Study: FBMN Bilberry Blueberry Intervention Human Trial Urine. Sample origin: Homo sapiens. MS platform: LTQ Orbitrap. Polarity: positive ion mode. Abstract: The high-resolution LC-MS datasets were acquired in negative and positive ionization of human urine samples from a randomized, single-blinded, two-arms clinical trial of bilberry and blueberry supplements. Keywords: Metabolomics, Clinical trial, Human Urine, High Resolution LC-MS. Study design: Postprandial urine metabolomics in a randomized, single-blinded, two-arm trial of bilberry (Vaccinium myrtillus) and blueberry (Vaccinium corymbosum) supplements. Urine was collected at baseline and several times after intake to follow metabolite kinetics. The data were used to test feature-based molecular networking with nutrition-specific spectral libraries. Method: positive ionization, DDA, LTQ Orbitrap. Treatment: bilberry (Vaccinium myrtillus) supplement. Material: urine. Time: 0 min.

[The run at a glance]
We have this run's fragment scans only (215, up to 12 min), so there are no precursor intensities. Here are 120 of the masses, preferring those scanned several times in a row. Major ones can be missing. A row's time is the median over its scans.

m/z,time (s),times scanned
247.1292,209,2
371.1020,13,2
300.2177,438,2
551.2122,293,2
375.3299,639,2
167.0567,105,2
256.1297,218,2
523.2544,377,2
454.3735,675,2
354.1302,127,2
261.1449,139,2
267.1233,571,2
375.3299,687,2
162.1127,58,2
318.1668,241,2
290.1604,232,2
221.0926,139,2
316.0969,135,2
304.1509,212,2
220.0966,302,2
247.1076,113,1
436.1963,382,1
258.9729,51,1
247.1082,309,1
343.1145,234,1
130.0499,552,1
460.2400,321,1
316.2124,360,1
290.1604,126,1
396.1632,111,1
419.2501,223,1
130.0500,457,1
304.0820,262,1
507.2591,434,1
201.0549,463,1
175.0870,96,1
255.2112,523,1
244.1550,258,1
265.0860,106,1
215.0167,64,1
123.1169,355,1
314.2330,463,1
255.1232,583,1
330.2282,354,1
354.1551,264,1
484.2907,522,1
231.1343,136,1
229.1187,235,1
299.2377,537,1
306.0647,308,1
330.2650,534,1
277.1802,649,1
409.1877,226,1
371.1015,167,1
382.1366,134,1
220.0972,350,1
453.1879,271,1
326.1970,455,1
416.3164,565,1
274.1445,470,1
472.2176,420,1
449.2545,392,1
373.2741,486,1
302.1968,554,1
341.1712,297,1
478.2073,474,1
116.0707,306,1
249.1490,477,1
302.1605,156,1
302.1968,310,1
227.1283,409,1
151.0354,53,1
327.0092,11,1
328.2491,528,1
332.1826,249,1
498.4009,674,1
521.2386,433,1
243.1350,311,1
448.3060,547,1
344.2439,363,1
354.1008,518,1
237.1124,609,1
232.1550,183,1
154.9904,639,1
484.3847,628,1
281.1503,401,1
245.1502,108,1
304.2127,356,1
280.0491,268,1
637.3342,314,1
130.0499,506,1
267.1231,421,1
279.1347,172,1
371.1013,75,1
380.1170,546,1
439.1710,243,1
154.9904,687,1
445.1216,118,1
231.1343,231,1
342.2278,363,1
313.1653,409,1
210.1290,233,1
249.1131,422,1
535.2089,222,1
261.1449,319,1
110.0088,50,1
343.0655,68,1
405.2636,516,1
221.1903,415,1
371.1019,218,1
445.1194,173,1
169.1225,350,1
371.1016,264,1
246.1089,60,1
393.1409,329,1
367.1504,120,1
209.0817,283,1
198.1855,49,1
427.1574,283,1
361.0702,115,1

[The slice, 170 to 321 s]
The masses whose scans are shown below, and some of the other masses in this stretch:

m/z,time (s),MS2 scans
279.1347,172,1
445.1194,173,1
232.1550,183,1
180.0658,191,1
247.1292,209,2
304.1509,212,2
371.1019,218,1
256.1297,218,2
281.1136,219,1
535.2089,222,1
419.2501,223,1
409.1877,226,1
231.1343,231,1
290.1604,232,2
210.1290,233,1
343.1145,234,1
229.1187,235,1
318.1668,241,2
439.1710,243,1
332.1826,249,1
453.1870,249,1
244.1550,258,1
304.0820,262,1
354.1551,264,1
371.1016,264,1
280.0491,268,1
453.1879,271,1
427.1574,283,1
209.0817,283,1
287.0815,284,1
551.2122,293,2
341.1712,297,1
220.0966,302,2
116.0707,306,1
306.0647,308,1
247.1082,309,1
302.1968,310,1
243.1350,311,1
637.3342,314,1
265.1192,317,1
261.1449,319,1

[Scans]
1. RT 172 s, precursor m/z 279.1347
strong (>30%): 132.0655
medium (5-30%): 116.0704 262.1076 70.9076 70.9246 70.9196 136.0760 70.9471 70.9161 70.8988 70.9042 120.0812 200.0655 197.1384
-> Composition C14H19N2O4+; not identified further. This scan alone may not settle the call. Much of the strong signal is not assigned to this ion.

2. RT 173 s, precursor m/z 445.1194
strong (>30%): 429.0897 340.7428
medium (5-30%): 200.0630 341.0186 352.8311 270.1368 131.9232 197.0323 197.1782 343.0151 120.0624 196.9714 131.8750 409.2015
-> Reads as siloxane background ion. This scan alone may not settle the call.

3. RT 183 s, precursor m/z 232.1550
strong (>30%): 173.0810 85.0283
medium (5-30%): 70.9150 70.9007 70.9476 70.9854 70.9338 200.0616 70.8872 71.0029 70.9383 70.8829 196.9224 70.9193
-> Best ion formula, uncertain: C11H22NO4+. This scan alone may not settle the call. Much of the strong signal is not assigned to this ion.

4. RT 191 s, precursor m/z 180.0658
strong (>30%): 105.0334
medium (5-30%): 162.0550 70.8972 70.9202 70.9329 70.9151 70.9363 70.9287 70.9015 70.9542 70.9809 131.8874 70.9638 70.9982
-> [M+H]+ of C9H9NO3; probably Hippuric acid, O=C(O)CNC(=O)c1ccccc1 or a near isomer. Class: Benzene and substituted derivatives.
Ranked candidates for C9H9NO3 [M+H]+:
  36% Hippuric acid, O=C(O)CNC(=O)c1ccccc1
  64% other
Peaks:
  105.0334 = C7H5O+ (C2H5NO2 lost)
  162.0550 = C9H8NO2+ (H2O lost)

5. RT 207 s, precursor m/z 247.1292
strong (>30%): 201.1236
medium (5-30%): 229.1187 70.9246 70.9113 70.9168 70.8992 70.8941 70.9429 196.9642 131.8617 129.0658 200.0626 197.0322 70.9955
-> Best ion formula, uncertain: C10H19N2O5+. This scan alone may not settle the call. Much of the strong signal is not assigned to this ion.

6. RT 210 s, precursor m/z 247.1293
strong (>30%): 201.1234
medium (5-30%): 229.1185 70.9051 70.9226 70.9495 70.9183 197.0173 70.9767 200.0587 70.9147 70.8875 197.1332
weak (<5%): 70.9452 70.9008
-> C10H19N2O5+; most likely C10H18N2O5 as [M+H]+. No structure assigned. This scan alone may not settle the call.
Peaks:
  201.1234 = C9H17N2O3+ (CH2O2 lost)
  229.1185 = C10H17N2O4+ (H2O lost)

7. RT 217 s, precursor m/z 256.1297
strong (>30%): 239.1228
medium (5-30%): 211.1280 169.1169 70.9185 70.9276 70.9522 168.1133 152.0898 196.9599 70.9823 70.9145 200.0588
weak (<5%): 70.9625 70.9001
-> Composition C11H18N3O4+; not identified further. This scan alone may not settle the call. Much of the strong signal is not assigned to this ion.

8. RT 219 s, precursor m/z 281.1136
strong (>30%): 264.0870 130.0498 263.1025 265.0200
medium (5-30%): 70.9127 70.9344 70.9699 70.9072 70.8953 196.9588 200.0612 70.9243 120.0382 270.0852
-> C13H17N2O5+; most likely C13H16N2O5 as [M+H]+. No structure assigned. Class: Carboxylic acids and derivatives. This scan alone may not settle the call.
Peaks:
  130.0498 = C5H8NO3+ (C8H9NO2 lost)
  263.1025 = C13H15N2O4+ (H2O lost)
  264.0870 = C13H14NO5+ (NH3 lost)

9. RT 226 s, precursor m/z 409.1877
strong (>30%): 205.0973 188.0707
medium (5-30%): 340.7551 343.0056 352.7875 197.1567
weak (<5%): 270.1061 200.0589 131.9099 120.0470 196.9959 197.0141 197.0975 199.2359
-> Best ion formula, uncertain: C22H25N4O4+. This scan alone may not settle the call.
Peaks:
  188.0707 = C11H10NO2+
  205.0973 = C11H13N2O2+

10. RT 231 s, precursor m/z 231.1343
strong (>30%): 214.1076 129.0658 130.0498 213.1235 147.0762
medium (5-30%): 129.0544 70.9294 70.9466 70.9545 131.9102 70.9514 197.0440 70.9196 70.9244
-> C10H19N2O4+; most likely C10H18N2O4 as [M+H]+. No structure assigned. Class: Carboxylic acids and derivatives. This scan alone may not settle the call.
Peaks:
  129.0544 = C6H9O3+ (C4H10N2O lost)
  129.0658 = C5H9N2O2+ (C5H10O2 lost)
  130.0498 = C5H8NO3+ (C5H11NO lost)
  147.0762 = C5H11N2O3+ (C5H8O lost)
  213.1235 = C10H17N2O3+ (H2O lost)
  214.1076 = C10H16NO4+ (NH3 lost)

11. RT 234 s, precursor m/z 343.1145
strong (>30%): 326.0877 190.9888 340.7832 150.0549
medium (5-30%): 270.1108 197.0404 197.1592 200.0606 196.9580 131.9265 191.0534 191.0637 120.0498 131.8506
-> Best ion formula, uncertain: C14H19N2O8+. This scan alone may not settle the call.

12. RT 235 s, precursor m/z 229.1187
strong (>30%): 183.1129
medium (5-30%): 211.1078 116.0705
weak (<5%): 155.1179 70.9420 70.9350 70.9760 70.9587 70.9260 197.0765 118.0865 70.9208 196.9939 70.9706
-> C10H17N2O4+; most likely C10H16N2O4 as [M+H]+. No structure assigned. This scan alone may not settle the call.
Peaks:
  116.0705 = C5H10NO2+ (C5H7NO2 lost)
  155.1179 = C8H15N2O+ (C2H2O3 lost)
  183.1129 = C9H15N2O2+ (CH2O2 lost)
  211.1078 = C10H15N2O3+ (H2O lost)

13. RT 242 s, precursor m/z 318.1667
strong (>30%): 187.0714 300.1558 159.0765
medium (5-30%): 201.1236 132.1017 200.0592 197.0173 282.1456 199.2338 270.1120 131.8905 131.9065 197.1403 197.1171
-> C13H24N3O6+; most likely C13H23N3O6 as [M+H]+. No structure assigned.
Peaks:
  132.1017 = C6H14NO2+ (C7H10N2O4 lost)
  159.0765 = C6H11N2O3+ (C7H13NO3 lost)
  187.0714 = C7H11N2O4+ (C6H13NO2 lost)
  197.1171 = C11H17O3+ (C2H7N3O3 lost)
  201.1236 = C9H17N2O3+ (C4H7NO3 lost)
  300.1558 = C13H22N3O5+ (H2O lost)

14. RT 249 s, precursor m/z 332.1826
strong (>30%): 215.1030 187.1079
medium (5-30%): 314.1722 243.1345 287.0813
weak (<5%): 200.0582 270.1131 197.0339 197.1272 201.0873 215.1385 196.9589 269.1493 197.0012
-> C14H26N3O6+; most likely C14H25N3O6 as [M+H]+. No structure assigned.
Peaks:
  187.1079 = C8H15N2O3+ (C6H11NO3 lost)
  215.1030 = C9H15N2O4+ (C5H11NO2 lost)

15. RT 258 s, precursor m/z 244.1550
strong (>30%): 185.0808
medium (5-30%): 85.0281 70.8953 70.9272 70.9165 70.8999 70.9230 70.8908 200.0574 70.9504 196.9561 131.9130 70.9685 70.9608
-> Composition C12H22NO4+; not identified further. This scan alone may not settle the call. Much of the strong signal is not assigned to this ion.

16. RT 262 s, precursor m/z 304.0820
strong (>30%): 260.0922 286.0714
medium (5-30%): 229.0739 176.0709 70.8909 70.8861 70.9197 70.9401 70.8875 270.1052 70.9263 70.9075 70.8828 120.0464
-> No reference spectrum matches. No formula scored well. Losses from the precursor: H2O to 286.0714, CO2 to 260.0922.

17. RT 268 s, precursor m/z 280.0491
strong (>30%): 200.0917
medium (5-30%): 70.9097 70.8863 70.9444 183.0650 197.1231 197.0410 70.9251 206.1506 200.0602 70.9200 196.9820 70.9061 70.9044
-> Reads as inorganic or metal-containing ion.

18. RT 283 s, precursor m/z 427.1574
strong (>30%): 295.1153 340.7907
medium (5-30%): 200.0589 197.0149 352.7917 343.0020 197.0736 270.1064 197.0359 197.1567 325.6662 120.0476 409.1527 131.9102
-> Best ion formula, uncertain: C18H28NaO10+.

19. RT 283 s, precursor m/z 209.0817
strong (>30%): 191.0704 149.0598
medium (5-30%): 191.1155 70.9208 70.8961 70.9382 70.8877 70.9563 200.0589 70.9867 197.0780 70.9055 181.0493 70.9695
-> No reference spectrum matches. No formula scored well. Losses from the precursor: H2O to 191.0704, C2H4O2 to 149.0598.

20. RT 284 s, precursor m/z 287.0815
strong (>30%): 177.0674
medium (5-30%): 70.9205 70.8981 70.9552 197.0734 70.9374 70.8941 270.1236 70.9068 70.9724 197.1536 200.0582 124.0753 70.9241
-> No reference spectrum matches. No formula scored well.

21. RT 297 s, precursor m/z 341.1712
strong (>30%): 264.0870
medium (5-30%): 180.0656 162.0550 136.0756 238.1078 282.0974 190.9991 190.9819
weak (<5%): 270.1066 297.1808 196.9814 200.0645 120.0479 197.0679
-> C16H25N2O6+; most likely C16H24N2O6 as [M+H]+. No structure assigned.

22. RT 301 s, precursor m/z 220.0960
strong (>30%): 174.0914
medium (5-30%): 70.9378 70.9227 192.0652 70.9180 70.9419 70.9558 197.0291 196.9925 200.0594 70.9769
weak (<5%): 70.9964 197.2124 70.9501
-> Composition C12H14NO3+; not identified further. This scan alone may not settle the call.
Peaks:
  174.0914 = C11H12NO+ (CH2O2 lost)
  192.0652 = C10H10NO3+ (C2H4 lost)

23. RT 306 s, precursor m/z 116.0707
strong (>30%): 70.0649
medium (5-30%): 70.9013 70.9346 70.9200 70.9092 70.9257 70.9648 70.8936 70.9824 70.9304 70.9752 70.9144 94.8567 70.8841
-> C5H10NO2+; most likely C5H9NO2 as [M+H]+. No structure assigned. Class: Carboxylic acids and derivatives.
Ranked candidates for C5H9NO2 [M+H]+:
  21% Proline, O=C(O)C1CCCN1
  79% other
Peaks:
  70.0649 = C4H8N+ (CH2O2 lost)

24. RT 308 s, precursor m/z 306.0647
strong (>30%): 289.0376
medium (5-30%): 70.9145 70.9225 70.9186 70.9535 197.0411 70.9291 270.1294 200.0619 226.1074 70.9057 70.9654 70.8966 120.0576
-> Reads as inorganic or metal-containing ion.

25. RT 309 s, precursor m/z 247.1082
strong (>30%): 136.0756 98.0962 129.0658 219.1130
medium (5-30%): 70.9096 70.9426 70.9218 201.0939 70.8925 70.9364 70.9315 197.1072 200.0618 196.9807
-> Best ion formula, uncertain: C13H15N2O3+. This scan alone may not settle the call. Much of the strong signal is not assigned to this ion.

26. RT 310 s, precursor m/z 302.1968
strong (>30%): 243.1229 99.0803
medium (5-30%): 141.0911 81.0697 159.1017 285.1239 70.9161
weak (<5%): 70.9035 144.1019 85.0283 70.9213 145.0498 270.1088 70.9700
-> Composition C15H28NO5+; not identified further.
Peaks:
  81.0697 = C6H9+
  99.0803 = C6H11O+
  141.0911 = C8H13O2+ (C7H15NO3 lost)
  159.1017 = C8H15O3+ (C7H13NO2 lost)
  243.1229 = C12H19O5+ (C3H9N lost)

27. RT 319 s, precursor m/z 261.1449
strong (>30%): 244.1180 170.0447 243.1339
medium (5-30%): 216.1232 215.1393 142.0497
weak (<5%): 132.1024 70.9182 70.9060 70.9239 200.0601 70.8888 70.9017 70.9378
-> Composition C11H21N2O5+; not identified further. This scan alone may not settle the call.
Peaks:
  132.1024 = C6H14NO2+ (C5H7NO3 lost)
  142.0497 = C6H8NO3+ (C5H13NO2 lost)
  215.1393 = C10H19N2O3+ (CH2O2 lost)
  216.1232 = C10H18NO4+ (CH3NO lost)
  243.1339 = C11H19N2O4+ (H2O lost)
  244.1180 = C11H18NO5+ (NH3 lost)

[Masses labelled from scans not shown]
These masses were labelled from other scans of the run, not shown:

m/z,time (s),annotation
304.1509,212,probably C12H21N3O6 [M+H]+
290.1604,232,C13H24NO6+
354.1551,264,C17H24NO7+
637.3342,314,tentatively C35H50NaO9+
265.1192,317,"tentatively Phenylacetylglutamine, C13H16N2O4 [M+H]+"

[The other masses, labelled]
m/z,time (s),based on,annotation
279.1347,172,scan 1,probably C14H19N2O4+ (the spectrum may be mixed)
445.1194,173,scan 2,probably a siloxane background ion
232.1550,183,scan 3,tentatively C11H22NO4+ (the spectrum may be mixed)
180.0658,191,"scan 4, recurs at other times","likely Hippuric acid or an isomer, C9H9NO3 [M+H]+ (perhaps background, or a peak's tail)"
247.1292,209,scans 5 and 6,probably C10H18N2O5 [M+H]+
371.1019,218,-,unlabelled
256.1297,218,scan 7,probably C11H18N3O4+ (the spectrum may be mixed)
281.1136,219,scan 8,probably C13H16N2O5 [M+H]+
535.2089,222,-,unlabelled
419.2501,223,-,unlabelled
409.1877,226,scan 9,tentatively C22H25N4O4+
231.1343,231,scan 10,probably C10H18N2O4 [M+H]+
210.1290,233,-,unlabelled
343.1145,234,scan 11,tentatively C14H19N2O8+
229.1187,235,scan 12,probably C10H16N2O4 [M+H]+
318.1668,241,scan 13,probably C13H23N3O6 [M+H]+
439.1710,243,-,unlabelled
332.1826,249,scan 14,probably C14H25N3O6 [M+H]+
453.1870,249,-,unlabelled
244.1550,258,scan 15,probably C12H22NO4+ (the spectrum may be mixed)
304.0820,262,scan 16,unlabelled
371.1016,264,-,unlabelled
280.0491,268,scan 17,probably an inorganic or metal-containing ion
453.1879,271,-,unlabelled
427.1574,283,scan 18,tentatively C18H28NaO10+
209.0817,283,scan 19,unlabelled
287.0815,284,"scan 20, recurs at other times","unlabelled (perhaps background, or a peak's tail)"
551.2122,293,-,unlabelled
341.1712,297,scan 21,probably C16H24N2O6 [M+H]+
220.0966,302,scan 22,probably C12H14NO3+
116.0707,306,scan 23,probably C5H9NO2 [M+H]+
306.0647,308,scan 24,probably an inorganic or metal-containing ion
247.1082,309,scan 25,tentatively C13H15N2O3+ (the spectrum may be mixed)
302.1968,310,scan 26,C15H28NO5+
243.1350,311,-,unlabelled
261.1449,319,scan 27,probably C11H21N2O5+